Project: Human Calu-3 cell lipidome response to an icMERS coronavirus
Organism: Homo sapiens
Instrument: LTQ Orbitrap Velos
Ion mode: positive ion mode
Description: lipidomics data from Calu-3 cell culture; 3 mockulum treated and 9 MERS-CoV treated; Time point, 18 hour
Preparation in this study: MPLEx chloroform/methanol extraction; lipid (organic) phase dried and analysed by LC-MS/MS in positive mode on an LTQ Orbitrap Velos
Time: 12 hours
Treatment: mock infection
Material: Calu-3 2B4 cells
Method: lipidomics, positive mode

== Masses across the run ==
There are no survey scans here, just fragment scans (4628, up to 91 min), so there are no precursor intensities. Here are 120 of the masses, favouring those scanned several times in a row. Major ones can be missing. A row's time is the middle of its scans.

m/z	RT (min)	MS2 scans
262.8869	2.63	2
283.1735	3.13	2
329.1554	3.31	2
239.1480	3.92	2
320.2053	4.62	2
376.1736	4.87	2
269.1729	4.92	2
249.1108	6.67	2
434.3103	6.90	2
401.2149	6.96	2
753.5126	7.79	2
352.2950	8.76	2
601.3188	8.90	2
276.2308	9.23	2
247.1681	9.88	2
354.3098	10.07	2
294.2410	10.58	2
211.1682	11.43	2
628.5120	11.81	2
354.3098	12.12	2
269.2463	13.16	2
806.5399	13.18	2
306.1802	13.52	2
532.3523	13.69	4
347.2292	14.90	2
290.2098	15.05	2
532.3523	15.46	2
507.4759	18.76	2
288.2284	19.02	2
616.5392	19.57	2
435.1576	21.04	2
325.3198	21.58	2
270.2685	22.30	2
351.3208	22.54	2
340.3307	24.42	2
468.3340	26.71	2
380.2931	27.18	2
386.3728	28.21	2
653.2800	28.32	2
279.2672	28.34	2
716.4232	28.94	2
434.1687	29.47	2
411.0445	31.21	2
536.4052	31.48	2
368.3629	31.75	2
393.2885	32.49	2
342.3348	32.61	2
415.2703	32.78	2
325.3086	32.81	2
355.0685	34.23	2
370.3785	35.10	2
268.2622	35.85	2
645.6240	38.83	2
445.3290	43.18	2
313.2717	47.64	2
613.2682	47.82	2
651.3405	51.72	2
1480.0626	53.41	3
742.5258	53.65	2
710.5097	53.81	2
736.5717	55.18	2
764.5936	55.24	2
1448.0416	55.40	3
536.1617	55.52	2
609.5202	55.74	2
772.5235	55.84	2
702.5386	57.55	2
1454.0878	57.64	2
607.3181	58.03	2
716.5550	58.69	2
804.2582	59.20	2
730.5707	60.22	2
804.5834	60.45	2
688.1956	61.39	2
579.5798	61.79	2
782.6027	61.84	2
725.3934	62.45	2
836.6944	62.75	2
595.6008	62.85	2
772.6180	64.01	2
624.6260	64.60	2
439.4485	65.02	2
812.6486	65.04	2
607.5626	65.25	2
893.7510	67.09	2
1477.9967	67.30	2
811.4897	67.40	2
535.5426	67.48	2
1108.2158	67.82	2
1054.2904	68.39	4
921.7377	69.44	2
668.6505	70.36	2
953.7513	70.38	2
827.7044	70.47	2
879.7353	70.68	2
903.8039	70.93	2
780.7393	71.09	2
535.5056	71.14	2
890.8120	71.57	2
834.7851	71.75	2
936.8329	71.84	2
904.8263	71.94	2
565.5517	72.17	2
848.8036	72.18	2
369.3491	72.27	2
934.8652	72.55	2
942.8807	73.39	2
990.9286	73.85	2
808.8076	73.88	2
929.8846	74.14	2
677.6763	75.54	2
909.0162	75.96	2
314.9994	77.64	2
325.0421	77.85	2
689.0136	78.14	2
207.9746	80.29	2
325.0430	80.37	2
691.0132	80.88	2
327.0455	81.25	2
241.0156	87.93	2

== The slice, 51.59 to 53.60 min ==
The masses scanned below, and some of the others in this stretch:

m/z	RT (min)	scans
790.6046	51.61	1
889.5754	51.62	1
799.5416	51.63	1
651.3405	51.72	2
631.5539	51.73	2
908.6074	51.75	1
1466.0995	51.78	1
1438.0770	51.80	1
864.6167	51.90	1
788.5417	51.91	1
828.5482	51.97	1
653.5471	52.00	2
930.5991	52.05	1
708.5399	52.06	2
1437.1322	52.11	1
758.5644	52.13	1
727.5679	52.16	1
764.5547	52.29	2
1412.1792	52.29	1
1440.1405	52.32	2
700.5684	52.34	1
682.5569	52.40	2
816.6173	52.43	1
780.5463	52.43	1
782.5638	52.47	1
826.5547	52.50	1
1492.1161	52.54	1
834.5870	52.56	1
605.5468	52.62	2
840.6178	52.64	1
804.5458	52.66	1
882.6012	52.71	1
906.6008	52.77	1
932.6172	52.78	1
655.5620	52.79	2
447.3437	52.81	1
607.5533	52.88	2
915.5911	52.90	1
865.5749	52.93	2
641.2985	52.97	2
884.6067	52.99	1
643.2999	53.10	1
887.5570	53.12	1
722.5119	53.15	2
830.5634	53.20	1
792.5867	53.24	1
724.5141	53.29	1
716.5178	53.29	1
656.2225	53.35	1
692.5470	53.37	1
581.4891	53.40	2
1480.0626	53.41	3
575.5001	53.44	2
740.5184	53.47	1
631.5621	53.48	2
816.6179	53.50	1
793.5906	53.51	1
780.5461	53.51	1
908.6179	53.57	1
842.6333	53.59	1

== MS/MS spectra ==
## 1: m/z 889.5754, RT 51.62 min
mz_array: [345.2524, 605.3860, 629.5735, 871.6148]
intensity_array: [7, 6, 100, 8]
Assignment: Ion C47H86O13P+, likely [M+H]+ of C47H85O13P; structure open. A better scan would help confirm this. Estimated probability 0.71.
Annotated peaks:
  629.5735 = C38H77O6+

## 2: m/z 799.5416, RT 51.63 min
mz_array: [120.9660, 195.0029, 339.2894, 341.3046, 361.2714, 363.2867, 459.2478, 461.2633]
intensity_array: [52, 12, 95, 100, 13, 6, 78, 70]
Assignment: Best ion formula, uncertain: C42H81NaO10P+.
Annotated peaks:
  195.0029 = C3H9NaO6P+
  339.2894 = C21H39O3+
  341.3046 = C21H41O3+
  361.2714 = C21H38NaO3+
  363.2867 = C21H40NaO3+
  459.2478 = C21H41NaO7P+
  461.2633 = C21H43NaO7P+

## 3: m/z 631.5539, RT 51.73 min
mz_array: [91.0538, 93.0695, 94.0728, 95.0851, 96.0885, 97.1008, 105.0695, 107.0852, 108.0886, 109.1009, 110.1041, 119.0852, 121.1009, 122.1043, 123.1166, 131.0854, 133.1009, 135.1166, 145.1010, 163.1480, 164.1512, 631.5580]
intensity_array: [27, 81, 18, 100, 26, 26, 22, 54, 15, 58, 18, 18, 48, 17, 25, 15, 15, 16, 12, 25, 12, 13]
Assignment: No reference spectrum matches. Tentative formulas, best first: C43H71N2O+, score 0.14. Low-mass fragments fit 163.1480 C12H19+, 145.1010 C11H13+, 135.1166 C10H15+, 133.1009 C10H13+, 131.0854 C10H11+, 123.1166 C9H15+, 121.1009 C9H13+, 119.0852 C9H11+, 109.1009 C8H13+, 107.0852 C8H11+, 105.0695 C8H9+, 97.1008 C7H13+, 95.0851 C7H11+, 93.0695 C7H9+, 91.0538 C7H7+. Possible markers: 91.0538 (benzyl or tropylium).

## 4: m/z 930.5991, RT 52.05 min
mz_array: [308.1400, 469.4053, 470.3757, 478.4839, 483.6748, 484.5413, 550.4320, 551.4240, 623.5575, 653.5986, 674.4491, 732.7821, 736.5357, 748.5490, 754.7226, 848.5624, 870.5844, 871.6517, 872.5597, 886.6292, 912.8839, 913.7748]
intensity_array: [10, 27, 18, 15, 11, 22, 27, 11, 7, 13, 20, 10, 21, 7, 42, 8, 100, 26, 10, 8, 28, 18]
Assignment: Best ion formula, uncertain: C49H89NO13P+. A better scan would help confirm this. Estimated probability 0.78.
Annotated peaks:
  308.1400 = C16H23NO3P+
  469.4053 = C32H53O2+
  550.4320 = C29H60NO8+
  551.4240 = C33H60O4P+
  623.5575 = C39H75O5+
  736.5357 = C42H74NO9+
  848.5624 = C44H83NO12P+ (loss of C5H6O)
  870.5844 = C47H85NO11P+ (loss of C2H4O2)
  872.5597 = C46H83NO12P+ (loss of C3H6O)

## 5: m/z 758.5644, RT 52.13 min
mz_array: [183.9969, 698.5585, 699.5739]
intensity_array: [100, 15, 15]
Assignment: Best ion formula, uncertain: C42H81NO8P+. A better scan would help confirm this. Some main peaks are unassigned, so the spectrum may be mixed.

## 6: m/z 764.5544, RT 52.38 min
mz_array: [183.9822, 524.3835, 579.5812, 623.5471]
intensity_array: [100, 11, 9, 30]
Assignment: Best ion formula, uncertain: C44H79NO7P+. Some main peaks are unassigned, so the spectrum may be mixed.

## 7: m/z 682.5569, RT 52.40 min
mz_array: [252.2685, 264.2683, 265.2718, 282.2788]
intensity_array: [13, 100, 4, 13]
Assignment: Probably HexCer 34:1;O2, C40H77NO8, as [M+H-H2O]+. Estimated probability 0.81.
Annotated peaks:
  252.2685 = C17H34N+
  264.2683 = C18H34N+
  282.2788 = C18H36NO+

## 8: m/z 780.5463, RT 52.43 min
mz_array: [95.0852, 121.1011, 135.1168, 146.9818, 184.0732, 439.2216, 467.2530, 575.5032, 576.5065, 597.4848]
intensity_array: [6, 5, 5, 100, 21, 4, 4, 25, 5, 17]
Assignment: Ion C42H80NNaO8P+, likely [M+Na]+ of C42H80NO8P; structure open. Estimated probability 0.81.
Annotated peaks:
  95.0852 = C7H11+
  121.1011 = C9H13+
  135.1168 = C10H15+
  146.9818 = C2H5NaO4P+
  439.2216 = C21H37NaO6P+
  467.2530 = C23H41NaO6P+
  575.5032 = C37H67O4+

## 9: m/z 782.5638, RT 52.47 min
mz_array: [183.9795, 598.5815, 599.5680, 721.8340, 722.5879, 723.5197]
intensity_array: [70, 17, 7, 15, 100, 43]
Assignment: Best ion formula, uncertain: C44H81NO8P+.

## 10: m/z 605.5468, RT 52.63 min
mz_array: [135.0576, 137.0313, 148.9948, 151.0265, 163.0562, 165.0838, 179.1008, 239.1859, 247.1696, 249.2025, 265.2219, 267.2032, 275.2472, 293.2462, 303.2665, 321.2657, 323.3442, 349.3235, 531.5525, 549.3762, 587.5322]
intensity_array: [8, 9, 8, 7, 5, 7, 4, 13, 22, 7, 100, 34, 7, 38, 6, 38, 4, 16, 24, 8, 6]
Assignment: Best ion formula, uncertain: C39H73O4+.

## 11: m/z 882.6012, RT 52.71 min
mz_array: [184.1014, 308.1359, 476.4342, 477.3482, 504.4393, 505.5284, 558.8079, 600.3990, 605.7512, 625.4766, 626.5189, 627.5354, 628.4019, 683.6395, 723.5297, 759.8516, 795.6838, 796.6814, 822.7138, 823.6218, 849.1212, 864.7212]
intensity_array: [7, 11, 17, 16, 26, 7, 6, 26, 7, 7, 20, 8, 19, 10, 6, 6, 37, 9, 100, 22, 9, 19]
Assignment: Best ion formula, uncertain: C45H89NO13P+. This ion alone may not settle the call.

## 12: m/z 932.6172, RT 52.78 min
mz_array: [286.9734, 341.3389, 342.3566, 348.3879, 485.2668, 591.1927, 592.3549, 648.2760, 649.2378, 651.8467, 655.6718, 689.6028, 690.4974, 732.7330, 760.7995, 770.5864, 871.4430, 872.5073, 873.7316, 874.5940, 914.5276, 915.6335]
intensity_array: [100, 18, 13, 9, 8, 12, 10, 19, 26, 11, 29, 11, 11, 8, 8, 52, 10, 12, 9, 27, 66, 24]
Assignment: Best ion formula, uncertain: C49H91NO13P+. Estimated probability 0.64.
Annotated peaks:
  655.6718 = C46H87O+
  690.4974 = C41H71O6P+•
  874.5940 = C47H87O12P+•

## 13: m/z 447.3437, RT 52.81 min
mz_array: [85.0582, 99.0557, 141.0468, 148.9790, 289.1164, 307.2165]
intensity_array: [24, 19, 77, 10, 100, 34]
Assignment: Best ion formula, uncertain: C28H47O4+. A better scan would help confirm this. Some main peaks are unassigned, so the spectrum may be mixed.

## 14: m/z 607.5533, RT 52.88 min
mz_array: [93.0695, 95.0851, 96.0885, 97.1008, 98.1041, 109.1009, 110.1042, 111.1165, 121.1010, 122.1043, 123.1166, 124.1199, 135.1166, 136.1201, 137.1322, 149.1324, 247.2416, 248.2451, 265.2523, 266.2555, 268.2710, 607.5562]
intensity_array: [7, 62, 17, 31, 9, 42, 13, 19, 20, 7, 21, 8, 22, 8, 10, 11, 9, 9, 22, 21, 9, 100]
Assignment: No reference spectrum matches. Tentative formulas, best first: C41H71N2O+, score 0.34. Low-mass fragments fit 149.1324 C11H17+, 137.1322 C10H17+, 135.1166 C10H15+, 123.1166 C9H15+, 121.1010 C9H13+, 111.1165 C8H15+, 109.1009 C8H13+, 97.1008 C7H13+, 95.0851 C7H11+, 93.0695 C7H9+.

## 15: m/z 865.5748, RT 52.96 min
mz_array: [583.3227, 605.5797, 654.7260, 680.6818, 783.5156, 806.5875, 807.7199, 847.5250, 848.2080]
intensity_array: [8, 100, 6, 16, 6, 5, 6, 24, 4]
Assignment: Probably PI 36:1, C45H85O13P, as [M+H]+. This ion alone may not settle the call. Estimated probability 0.75.
Annotated peaks:
  583.3227 = C27H52O11P+
  783.5156 = C43H76O10P+

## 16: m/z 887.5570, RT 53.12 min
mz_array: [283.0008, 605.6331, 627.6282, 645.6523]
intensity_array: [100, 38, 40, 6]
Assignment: A weak lead: PI 36:1, C45H85O13P, [M+Na]+. A better scan would help confirm this. Estimated probability 0.69.
Annotated peaks:
  627.6282 = C40H83O4+

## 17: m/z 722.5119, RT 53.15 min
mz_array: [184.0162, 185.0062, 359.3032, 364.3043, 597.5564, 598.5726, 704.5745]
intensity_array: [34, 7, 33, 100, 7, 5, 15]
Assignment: Best ion formula, uncertain: C41H73NO7P+. A better scan would help confirm this.

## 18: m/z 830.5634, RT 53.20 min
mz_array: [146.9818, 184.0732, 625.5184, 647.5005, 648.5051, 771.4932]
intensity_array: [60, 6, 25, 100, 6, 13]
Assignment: Ion C46H82NNaO8P+, likely [M+Na]+ of C46H82NO8P; structure open. Estimated probability 0.78. Likely class: Glycerophospholipids.
Annotated peaks:
  146.9818 = C2H5NaO4P+
  771.4932 = C43H73NaO8P+ (loss of C3H9N)

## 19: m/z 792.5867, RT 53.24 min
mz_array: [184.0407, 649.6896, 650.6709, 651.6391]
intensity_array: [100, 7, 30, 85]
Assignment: Best ion formula, uncertain: C46H83NO7P+. A better scan would help confirm this. Some main peaks are unassigned, so the spectrum may be mixed.

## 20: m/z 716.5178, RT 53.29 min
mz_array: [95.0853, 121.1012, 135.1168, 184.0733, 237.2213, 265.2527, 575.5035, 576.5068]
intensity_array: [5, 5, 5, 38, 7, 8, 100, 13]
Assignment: The ion is C39H75NO8P+. Estimated probability 1.00. Likely class: Glycerophospholipids.
Annotated peaks:
  95.0853 = C7H11+
  121.1012 = C9H13+
  135.1168 = C10H15+
  184.0733 = C5H15NO4P+
  237.2213 = C16H29O+
  265.2527 = C18H33O+
  575.5035 = C37H67O4+

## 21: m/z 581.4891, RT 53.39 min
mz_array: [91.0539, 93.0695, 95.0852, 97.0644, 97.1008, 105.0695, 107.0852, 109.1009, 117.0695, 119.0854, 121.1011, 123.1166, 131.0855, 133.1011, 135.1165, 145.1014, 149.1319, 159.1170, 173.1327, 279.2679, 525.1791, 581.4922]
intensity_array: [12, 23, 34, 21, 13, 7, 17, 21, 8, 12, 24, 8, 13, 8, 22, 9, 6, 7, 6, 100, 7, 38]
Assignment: Best ion formula, uncertain: C39H65O3+.
Annotated peaks:
  91.0539 = C7H7+
  93.0695 = C7H9+
  95.0852 = C7H11+
  97.0644 = C6H9O+
  97.1008 = C7H13+
  105.0695 = C8H9+
  107.0852 = C8H11+
  109.1009 = C8H13+
  117.0695 = C9H9+
  119.0854 = C9H11+
  121.1011 = C9H13+
  123.1166 = C9H15+
  131.0855 = C10H11+
  133.1011 = C10H13+
  135.1165 = C10H15+
  145.1014 = C11H13+
  149.1319 = C11H17+
  159.1170 = C12H15+
  173.1327 = C13H17+
  279.2679 = C19H35O+
  581.4922 = C39H65O3+ precursor

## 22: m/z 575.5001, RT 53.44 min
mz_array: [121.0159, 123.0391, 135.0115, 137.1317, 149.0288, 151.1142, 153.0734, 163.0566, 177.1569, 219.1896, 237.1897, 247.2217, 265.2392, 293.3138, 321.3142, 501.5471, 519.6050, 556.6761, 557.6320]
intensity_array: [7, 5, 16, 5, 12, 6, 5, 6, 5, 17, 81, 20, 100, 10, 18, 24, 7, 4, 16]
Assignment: Best ion formula, uncertain: C37H67O4+. A better scan would help confirm this. Some main peaks are unassigned, so the spectrum may be mixed.

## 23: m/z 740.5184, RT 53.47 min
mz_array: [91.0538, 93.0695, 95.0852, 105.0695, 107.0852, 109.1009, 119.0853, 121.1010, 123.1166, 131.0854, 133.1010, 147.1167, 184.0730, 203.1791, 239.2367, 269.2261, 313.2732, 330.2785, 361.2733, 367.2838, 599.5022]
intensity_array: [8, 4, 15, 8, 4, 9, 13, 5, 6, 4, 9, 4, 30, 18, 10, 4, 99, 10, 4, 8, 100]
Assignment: The ion is C41H75NO8P+. Estimated probability 1.00.
Annotated peaks:
  91.0538 = C7H7+
  93.0695 = C7H9+
  95.0852 = C7H11+
  105.0695 = C8H9+
  107.0852 = C8H11+
  109.1009 = C8H13+
  119.0853 = C9H11+
  121.1010 = C9H13+
  123.1166 = C9H15+
  131.0854 = C10H11+
  133.1010 = C10H13+
  147.1167 = C11H15+
  184.0730 = C5H15NO4P+
  203.1791 = C15H23+
  239.2367 = C16H31O+
  269.2261 = C20H29+
  313.2732 = C19H37O3+
  330.2785 = C22H36NO+
  361.2733 = C23H37O3+
  367.2838 = C22H39O4+
  599.5022 = C39H67O4+

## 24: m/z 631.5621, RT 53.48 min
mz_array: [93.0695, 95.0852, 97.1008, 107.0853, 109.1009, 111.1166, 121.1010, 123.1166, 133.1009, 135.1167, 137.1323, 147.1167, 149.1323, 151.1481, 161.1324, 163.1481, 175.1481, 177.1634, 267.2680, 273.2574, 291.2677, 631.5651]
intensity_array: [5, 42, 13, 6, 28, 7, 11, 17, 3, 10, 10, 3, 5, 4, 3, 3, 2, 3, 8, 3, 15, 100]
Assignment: Best ion formula, uncertain: C41H75O4+.
Annotated peaks:
  93.0695 = C7H9+
  95.0852 = C7H11+
  97.1008 = C7H13+
  107.0853 = C8H11+
  109.1009 = C8H13+
  111.1166 = C8H15+
  121.1010 = C9H13+
  123.1166 = C9H15+
  133.1009 = C10H13+
  135.1167 = C10H15+
  137.1323 = C10H17+
  147.1167 = C11H15+
  149.1323 = C11H17+
  151.1481 = C11H19+
  161.1324 = C12H17+
  163.1481 = C12H19+
  175.1481 = C13H19+
  177.1634 = C13H21+
  267.2680 = C18H35O+
  273.2574 = C20H33+
  291.2677 = C20H35O+
  631.5651 = C41H75O4+ precursor

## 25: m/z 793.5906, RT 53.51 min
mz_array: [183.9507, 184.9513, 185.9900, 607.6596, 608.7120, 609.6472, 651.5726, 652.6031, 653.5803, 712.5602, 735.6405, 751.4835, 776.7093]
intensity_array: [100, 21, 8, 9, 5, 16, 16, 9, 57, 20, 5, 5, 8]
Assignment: Best ion formula, uncertain: C46H83NO7P+. What was isolated is the M+1 isotope of that ion.

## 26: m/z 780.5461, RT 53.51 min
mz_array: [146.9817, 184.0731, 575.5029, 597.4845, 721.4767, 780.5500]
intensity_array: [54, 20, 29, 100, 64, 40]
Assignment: Ion C42H80NNaO8P+, likely [M+Na]+ of C42H80NO8P; structure open. Estimated probability 0.96.
Annotated peaks:
  146.9817 = C2H5NaO4P+
  721.4767 = C39H71NaO8P+ (loss of C3H9N)
  780.5500 = C42H80NNaO8P+ precursor

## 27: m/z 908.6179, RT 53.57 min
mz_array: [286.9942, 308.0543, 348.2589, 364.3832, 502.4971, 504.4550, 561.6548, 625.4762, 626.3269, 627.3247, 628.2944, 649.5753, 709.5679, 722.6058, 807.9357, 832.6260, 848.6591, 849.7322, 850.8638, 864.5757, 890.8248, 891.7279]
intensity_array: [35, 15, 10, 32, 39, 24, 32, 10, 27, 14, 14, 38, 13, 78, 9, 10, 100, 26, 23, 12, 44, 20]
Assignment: Best ion formula, uncertain: C47H91NO13P+. A better scan would help confirm this.

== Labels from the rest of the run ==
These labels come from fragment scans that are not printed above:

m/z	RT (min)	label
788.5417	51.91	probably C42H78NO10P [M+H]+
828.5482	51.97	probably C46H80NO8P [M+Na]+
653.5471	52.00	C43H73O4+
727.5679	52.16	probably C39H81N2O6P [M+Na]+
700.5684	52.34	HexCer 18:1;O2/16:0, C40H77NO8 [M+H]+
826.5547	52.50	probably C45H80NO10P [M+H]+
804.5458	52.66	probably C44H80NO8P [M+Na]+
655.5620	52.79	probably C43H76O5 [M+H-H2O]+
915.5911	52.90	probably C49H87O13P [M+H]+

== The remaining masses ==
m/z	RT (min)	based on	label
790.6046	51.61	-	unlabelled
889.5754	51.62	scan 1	probably C47H85O13P [M+H]+
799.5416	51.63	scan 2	tentatively C42H81NaO10P+
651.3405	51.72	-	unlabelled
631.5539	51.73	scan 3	unlabelled
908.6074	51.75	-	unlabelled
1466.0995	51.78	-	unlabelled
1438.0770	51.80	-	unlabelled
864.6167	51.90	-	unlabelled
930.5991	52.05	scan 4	tentatively C49H89NO13P+
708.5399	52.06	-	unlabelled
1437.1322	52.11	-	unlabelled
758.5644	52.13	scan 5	tentatively C42H81NO8P+ (the spectrum may be mixed)
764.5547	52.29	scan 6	tentatively C44H79NO7P+ (the spectrum may be mixed)
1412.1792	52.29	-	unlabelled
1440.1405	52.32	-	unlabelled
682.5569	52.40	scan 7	likely HexCer 34:1;O2, C40H77NO8 [M+H-H2O]+
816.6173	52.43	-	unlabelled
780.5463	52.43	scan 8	probably C42H80NO8P [M+Na]+
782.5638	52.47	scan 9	tentatively C44H81NO8P+
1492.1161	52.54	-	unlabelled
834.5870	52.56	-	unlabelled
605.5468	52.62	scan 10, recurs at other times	tentatively C39H73O4+ (perhaps background, or a peak's tail)
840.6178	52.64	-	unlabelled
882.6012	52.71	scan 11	tentatively C45H89NO13P+
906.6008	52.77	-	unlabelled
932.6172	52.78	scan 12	tentatively C49H91NO13P+
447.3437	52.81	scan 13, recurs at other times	tentatively C28H47O4+ (the spectrum may be mixed) (perhaps background, or a peak's tail)
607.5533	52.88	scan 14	unlabelled
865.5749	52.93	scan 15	likely PI 36:1, C45H85O13P [M+H]+
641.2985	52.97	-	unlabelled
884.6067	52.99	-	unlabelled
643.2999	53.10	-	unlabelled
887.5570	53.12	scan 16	tentatively PI 36:1, C45H85O13P [M+Na]+
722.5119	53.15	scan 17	tentatively C41H73NO7P+
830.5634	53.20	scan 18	probably C46H82NO8P [M+Na]+
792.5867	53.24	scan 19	tentatively C46H83NO7P+ (the spectrum may be mixed)
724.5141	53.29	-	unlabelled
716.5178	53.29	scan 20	C39H75NO8P+
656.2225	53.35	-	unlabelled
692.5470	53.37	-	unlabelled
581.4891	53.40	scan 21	tentatively C39H65O3+
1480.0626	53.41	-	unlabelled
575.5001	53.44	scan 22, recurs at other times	tentatively C37H67O4+ (the spectrum may be mixed) (perhaps background, or a peak's tail)
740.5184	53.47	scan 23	C41H75NO8P+
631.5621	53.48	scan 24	tentatively C41H75O4+
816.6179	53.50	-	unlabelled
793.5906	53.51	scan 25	perhaps an isotope peak of C46H83NO7P+
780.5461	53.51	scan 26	probably C42H80NO8P [M+Na]+
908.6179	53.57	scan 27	tentatively C47H91NO13P+
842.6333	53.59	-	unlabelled